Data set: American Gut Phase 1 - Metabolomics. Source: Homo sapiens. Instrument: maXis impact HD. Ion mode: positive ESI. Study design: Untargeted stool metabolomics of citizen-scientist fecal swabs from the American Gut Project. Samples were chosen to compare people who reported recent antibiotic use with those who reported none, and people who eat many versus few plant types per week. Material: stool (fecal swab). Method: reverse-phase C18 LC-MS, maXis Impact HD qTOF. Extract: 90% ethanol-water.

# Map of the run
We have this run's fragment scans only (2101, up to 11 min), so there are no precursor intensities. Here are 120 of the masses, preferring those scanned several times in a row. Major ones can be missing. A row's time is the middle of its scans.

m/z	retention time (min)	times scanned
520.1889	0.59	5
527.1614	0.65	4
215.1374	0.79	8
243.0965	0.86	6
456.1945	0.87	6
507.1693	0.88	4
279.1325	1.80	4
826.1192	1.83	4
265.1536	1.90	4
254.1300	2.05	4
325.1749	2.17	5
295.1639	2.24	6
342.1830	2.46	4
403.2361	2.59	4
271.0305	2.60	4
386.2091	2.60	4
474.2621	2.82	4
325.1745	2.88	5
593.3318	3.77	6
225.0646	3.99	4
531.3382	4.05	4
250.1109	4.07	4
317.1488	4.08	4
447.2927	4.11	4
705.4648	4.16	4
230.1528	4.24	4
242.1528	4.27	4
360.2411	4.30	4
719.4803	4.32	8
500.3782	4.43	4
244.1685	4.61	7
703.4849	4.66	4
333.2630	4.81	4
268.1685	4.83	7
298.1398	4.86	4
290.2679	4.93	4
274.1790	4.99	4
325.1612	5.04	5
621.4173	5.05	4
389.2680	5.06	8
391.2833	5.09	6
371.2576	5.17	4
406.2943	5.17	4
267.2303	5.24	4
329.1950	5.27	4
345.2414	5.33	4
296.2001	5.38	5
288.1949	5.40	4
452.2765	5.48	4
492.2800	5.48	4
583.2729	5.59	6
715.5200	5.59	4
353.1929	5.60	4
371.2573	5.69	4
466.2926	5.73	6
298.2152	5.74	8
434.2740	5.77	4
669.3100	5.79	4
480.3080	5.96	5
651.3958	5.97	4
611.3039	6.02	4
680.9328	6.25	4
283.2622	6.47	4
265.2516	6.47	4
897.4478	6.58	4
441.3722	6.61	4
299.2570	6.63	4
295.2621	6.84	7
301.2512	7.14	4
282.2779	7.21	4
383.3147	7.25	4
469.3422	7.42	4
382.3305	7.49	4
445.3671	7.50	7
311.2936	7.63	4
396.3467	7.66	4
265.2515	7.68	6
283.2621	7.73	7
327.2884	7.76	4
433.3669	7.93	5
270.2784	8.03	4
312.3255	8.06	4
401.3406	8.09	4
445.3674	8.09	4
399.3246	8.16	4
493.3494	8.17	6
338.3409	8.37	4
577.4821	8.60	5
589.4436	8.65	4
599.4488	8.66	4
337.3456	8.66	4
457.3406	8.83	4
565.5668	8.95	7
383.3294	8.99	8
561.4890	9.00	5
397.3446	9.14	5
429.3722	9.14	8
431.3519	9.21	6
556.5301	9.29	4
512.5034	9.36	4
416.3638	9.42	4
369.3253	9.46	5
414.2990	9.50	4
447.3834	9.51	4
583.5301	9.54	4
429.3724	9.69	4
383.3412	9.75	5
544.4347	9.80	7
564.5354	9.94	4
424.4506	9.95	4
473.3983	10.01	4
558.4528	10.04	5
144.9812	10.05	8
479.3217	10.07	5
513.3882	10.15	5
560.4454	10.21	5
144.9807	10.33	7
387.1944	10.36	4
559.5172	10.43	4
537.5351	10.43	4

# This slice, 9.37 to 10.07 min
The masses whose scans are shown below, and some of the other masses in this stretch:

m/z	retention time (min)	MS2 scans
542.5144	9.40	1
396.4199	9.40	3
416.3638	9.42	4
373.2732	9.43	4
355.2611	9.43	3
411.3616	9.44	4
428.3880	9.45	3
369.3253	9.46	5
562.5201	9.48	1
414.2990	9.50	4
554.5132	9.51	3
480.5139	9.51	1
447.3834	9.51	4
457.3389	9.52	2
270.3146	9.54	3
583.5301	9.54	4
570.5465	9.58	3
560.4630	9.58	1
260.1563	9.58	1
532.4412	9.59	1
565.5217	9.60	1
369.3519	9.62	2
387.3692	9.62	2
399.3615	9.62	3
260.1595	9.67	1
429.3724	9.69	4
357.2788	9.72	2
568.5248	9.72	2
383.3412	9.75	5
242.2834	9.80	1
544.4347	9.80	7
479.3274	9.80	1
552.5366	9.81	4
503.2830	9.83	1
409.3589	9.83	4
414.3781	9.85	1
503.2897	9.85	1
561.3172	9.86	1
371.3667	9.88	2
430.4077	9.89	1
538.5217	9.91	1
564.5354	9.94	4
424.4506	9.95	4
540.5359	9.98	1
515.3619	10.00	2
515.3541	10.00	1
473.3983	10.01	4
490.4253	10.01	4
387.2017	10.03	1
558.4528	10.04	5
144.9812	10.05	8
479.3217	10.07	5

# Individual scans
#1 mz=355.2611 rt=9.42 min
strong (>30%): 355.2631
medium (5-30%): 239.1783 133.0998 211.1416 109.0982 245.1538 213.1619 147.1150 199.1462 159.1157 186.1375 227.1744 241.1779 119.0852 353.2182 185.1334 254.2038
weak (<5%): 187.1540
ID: By mass alone: 159.1157 C12H15+, 147.1150 C11H15+, 133.0998 C10H13+, 119.0852 C9H11+. Formula: undetermined. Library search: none.

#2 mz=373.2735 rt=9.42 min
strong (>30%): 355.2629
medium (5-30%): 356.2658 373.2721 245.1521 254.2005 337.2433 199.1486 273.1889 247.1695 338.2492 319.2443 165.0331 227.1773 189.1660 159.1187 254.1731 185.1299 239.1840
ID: Tentative composition C24H37O3+.

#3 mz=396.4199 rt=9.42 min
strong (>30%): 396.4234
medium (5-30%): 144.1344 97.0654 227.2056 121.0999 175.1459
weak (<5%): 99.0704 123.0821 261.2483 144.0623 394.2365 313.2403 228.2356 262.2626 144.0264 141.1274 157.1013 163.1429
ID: By mass alone: 163.1429 C7H19N2O2+, 121.0999 C9H13+. Formula: undetermined. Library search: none.

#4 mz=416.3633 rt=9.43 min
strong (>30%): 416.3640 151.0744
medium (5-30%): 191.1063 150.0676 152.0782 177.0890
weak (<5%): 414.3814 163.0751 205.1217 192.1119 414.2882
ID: By mass alone: 151.0744 C9H11O2+. Ranked ion formulas (unconfirmed): C24H51NO2P+, score 0.08. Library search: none.

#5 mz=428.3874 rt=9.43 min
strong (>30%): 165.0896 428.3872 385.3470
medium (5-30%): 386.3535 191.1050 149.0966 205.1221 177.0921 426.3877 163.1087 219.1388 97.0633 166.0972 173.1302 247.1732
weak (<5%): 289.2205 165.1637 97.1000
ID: Tentative composition C29H50NO+. This ion alone may not settle the call.

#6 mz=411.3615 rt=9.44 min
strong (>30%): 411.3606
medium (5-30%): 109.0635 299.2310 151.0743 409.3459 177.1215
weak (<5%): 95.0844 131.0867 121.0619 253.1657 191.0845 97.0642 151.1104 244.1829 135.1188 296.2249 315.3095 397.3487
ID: Tentative composition C29H47O+. A better scan would help confirm this.

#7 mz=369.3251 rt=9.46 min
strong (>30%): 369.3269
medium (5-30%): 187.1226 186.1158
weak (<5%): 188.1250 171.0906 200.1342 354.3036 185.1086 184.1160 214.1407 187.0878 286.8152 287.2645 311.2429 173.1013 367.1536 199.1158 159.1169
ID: By mass alone: 171.0906 C11H11N2+. Formula: undetermined. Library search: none.

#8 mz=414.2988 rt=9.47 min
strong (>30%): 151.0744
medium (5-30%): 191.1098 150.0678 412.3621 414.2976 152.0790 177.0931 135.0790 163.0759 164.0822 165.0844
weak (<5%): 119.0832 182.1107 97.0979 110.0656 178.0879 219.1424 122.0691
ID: Composition C26H40NO3+; not identified further. A better scan would help confirm this.
Fragment ions:
  m/z 414.2976 C26H40NO3+ (precursor)
  m/z 151.0744 C9H11O2+
  m/z 135.0790 C9H11O+

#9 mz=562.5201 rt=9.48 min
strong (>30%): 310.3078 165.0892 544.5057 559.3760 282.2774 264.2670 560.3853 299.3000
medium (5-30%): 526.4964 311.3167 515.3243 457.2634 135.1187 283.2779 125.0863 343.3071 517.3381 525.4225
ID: Losses from the precursor: 2 H2O to 526.4964. Formula: undetermined. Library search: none.

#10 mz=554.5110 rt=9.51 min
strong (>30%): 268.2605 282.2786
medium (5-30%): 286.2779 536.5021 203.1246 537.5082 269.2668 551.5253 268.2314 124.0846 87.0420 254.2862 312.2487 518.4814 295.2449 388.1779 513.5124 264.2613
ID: Formula: undetermined. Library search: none.

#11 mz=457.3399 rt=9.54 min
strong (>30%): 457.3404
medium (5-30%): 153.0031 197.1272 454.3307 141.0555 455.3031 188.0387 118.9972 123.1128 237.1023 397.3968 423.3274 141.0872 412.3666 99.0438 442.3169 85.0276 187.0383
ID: Tentative composition C28H45N2O3+. A better scan would help confirm this.

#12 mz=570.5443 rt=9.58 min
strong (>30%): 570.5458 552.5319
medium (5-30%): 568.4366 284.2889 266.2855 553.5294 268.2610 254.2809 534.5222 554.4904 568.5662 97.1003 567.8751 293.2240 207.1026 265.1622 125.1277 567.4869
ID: Losses from the precursor: H2O to 552.5319, 2 H2O to 534.5222. By mass alone: 97.1003 C7H13+. Formula: undetermined. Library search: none.

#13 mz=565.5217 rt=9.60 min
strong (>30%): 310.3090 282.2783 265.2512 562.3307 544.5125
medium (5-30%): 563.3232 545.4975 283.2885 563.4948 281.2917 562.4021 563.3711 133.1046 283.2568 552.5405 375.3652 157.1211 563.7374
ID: By mass alone: 157.1211 C9H17O2+. Formula: undetermined. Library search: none.

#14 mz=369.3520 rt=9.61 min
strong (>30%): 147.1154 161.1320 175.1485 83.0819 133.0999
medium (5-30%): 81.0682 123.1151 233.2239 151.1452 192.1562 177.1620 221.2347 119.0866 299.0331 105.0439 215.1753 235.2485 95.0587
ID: By mass alone: 147.1154 C11H15+, 133.0999 C10H13+, 123.1151 C9H15+, 105.0439 C6H5N2+. Formula: undetermined. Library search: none.

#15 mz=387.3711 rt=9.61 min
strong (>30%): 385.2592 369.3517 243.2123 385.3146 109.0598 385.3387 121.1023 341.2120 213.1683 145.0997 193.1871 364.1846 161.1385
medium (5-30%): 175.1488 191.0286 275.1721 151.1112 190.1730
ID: By mass alone: 161.1385 C6H17N4O+, 151.1112 C10H15O+, 145.0997 C11H13+. Formula: undetermined. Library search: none.

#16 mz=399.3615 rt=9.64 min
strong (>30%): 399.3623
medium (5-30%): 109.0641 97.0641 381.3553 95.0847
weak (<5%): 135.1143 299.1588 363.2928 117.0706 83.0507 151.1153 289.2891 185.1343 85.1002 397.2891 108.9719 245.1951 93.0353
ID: By mass alone: 109.0641 C7H9O+, 97.0641 C6H9O+, 95.0847 C7H11+, 85.1002 C6H13+. Formula: undetermined. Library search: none.

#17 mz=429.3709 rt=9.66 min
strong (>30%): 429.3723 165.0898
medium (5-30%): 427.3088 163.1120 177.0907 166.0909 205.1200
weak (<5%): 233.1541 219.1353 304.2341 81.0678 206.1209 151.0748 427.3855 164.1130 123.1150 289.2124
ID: Ranked ion formulas (unconfirmed): C29H49O2+, score 0.87. Assuming C29H49O2+: fragment formulas: 219.1353 C14H19O2+, 205.1200 C13H17O2+, 165.0898 C10H13O2+. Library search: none.

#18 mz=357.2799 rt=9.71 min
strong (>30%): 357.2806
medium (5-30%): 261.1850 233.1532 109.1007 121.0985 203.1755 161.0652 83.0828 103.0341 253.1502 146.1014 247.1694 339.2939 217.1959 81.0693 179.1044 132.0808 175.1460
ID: By mass alone: 109.1007 C8H13+, 81.0693 C6H9+. Formula: undetermined. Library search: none.

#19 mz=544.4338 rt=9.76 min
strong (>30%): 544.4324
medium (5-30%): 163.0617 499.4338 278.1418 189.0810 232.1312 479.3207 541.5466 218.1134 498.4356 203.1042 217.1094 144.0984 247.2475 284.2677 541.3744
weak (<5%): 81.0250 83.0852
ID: Tentative composition C34H58NO4+.

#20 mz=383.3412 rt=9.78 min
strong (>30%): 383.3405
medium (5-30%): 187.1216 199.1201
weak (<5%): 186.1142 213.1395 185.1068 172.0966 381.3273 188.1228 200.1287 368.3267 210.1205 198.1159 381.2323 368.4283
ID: Tentative composition C26H43N2+. A better scan would help confirm this.
Fragment ions:
  m/z 383.3405 C26H43N2+ (precursor)
  m/z 187.1216 C12H15N2+
  m/z 186.1142 C12H14N2+•

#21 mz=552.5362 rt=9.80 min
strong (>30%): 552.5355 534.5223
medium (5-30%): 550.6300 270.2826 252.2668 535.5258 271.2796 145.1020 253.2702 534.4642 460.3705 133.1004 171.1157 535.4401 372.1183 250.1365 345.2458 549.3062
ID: Losses from the precursor: H2O to 534.5223. By mass alone: 171.1157 C13H15+, 133.1004 C10H13+. Formula: undetermined. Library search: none.

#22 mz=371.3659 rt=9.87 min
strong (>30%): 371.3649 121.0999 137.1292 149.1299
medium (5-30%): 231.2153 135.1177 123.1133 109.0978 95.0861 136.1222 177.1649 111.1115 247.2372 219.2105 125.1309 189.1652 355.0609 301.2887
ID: Tentative composition C27H47+.

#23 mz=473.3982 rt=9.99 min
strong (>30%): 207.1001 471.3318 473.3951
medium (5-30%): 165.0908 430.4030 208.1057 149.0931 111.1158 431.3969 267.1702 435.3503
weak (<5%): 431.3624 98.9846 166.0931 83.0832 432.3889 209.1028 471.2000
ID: Tentatively alpha-TOCHOPHERYL ACETATE, CC(=O)Oc1c(C)c(C)c2c(c1C)CCC(C)(CCCC(C)CCCC(C)CCCC(C)C)O2 or a related isomer (C31H52O3, [M+H]+). A better scan would help confirm this.
Fragment ions:
  m/z 473.3951 C31H53O3+ (precursor)
  m/z 207.1001 C12H15O3+
  m/z 111.1158 C8H15+

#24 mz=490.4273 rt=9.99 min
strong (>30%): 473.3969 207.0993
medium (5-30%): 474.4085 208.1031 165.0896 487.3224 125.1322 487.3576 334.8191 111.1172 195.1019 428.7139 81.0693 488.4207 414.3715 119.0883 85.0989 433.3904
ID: Comes out with scan 23, and together they fit one molecule, C31H52O3, as [M+H]+ there and [M+NH4]+ here. From this scan alone: By mass alone: 81.0693 C6H9+. Ranked ion formulas (unconfirmed): C28H60NO3S+, score 0.13. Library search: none.

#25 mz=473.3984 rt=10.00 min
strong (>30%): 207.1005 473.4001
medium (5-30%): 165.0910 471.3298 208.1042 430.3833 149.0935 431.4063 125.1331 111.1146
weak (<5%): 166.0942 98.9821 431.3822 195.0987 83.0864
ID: Tentatively alpha-TOCHOPHERYL ACETATE, CC(=O)Oc1c(C)c(C)c2c(c1C)CCC(C)(CCCC(C)CCCC(C)CCCC(C)C)O2 or a related isomer (C31H52O3, [M+H]+). A better scan would help confirm this.
Fragment ions:
  m/z 473.4001 C31H53O3+ (precursor)
  m/z 207.1005 C12H15O3+

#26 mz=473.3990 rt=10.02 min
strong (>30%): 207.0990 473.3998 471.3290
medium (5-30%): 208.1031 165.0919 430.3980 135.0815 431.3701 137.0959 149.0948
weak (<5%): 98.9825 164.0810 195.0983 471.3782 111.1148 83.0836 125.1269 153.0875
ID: Composition C31H53O3+; not identified further. A better scan would help confirm this.

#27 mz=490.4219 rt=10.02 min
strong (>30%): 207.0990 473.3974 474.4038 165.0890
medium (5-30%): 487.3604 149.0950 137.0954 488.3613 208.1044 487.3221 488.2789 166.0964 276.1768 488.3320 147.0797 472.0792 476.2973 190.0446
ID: Comes out with scan 23, and the two masses fit one molecule, C31H52O3, as [M+H]+ there and [M+NH4]+ here. That would make the ion C31H56NO3+.
Fragment ions:
  m/z 474.4038 C31H54O3+•
  m/z 207.0990 C12H15O3+
  m/z 165.0890 C10H13O2+
  m/z 149.0950 C10H13O+
  m/z 147.0797 C10H11O+
  m/z 137.0954 C9H13O+

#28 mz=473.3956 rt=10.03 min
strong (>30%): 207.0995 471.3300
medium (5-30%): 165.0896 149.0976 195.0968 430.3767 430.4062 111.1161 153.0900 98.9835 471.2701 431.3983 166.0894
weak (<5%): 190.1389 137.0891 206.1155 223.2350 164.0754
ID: Likely alpha-TOCHOPHERYL ACETATE, CC(=O)Oc1c(C)c(C)c2c(c1C)CCC(C)(CCCC(C)CCCC(C)CCCC(C)C)O2 or a close isomer (C31H52O3, [M+H]+). Likely class: Prenol lipids. A better scan would help confirm this.
Possible structures for C31H52O3 [M+H]+ (probability):
  alpha-TOCHOPHERYL ACETATE, CC(=O)Oc1c(C)c(C)c2c(c1C)CCC(C)(CCCC(C)CCCC(C)CCCC(C)C)O2: 0.32
  CC(=O)Oc1c(C)c(C)c2c(c1C)CCC(C)(CCCCC(C)CCCC(C)CCC(C)C)O2: 0.06
  CCCCCCCCCCCCCCCCC1(C)CCc2c(C)c(OC(C)=O)c(C)c(C)c2O1: 0.05
  CCC(CCCC(C)CCCC(C)C)CCC1(C)CCc2c(C)c(OC(C)=O)c(C)c(C)c2O1: 0.04
  other: 0.53
Fragment ions:
  m/z 207.0995 C12H15O3+
  m/z 165.0896 C10H13O2+
  m/z 153.0900 C9H13O2+
  m/z 111.1161 C8H15+

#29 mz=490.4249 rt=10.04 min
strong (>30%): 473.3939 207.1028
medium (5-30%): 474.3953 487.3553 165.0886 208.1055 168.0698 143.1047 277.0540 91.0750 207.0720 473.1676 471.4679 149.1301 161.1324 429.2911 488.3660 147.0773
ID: Comes out with scan 28, and the two masses fit one molecule, C31H52O3, as [M+H]+ there and [M+NH4]+ here. Going by this scan only: By mass alone: 91.0750 C4H11O2+. Ranked ion formulas (unconfirmed): C31H56NO3+, score 0.13. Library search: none.

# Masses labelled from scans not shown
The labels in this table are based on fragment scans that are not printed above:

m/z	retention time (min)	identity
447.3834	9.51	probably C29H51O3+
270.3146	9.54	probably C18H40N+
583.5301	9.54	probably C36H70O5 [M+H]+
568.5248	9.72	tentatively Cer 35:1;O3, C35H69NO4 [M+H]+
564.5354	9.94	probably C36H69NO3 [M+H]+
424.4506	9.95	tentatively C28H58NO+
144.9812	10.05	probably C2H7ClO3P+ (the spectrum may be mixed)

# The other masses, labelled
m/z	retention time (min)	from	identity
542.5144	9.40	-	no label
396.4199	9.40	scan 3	no label
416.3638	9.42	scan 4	no label
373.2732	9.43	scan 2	tentatively C24H37O3+
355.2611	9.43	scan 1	no label
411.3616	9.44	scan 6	tentatively C29H47O+
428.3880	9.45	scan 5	tentatively C29H50NO+
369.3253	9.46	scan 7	no label
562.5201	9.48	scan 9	no label
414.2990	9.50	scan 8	probably C26H40NO3+
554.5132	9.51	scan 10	no label
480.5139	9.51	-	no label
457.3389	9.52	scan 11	tentatively C28H45N2O3+
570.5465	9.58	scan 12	no label
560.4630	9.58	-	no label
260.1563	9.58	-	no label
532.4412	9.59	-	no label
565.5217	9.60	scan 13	no label
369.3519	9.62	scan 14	no label
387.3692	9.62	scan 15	no label
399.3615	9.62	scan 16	no label
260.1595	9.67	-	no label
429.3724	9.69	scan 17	no label
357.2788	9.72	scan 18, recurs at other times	no label (perhaps background, or a peak's tail)
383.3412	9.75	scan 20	tentatively C26H43N2+
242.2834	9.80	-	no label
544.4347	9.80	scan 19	tentatively C34H58NO4+
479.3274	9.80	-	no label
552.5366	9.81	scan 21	no label
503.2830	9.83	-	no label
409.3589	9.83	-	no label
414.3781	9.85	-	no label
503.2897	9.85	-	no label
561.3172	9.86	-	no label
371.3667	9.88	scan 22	tentatively C27H47+
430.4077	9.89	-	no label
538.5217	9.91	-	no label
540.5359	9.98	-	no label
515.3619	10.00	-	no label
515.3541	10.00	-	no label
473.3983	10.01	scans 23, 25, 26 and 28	likely alpha-TOCHOPHERYL ACETATE or an isomer, C31H52O3 [M+H]+
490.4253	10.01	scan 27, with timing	probably [M+NH4]+ of the molecule that gives 473.3983 (likely alpha-TOCHOPHERYL ACETATE or an isomer)
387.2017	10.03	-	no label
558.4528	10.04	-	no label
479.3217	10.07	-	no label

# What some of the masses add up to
- At 10.01 min, 2 masses probably come from one molecule, likely alpha-TOCHOPHERYL ACETATE or an isomer (C31H52O3): 473.3983 [M+H]+ and 490.4253 [M+NH4]+.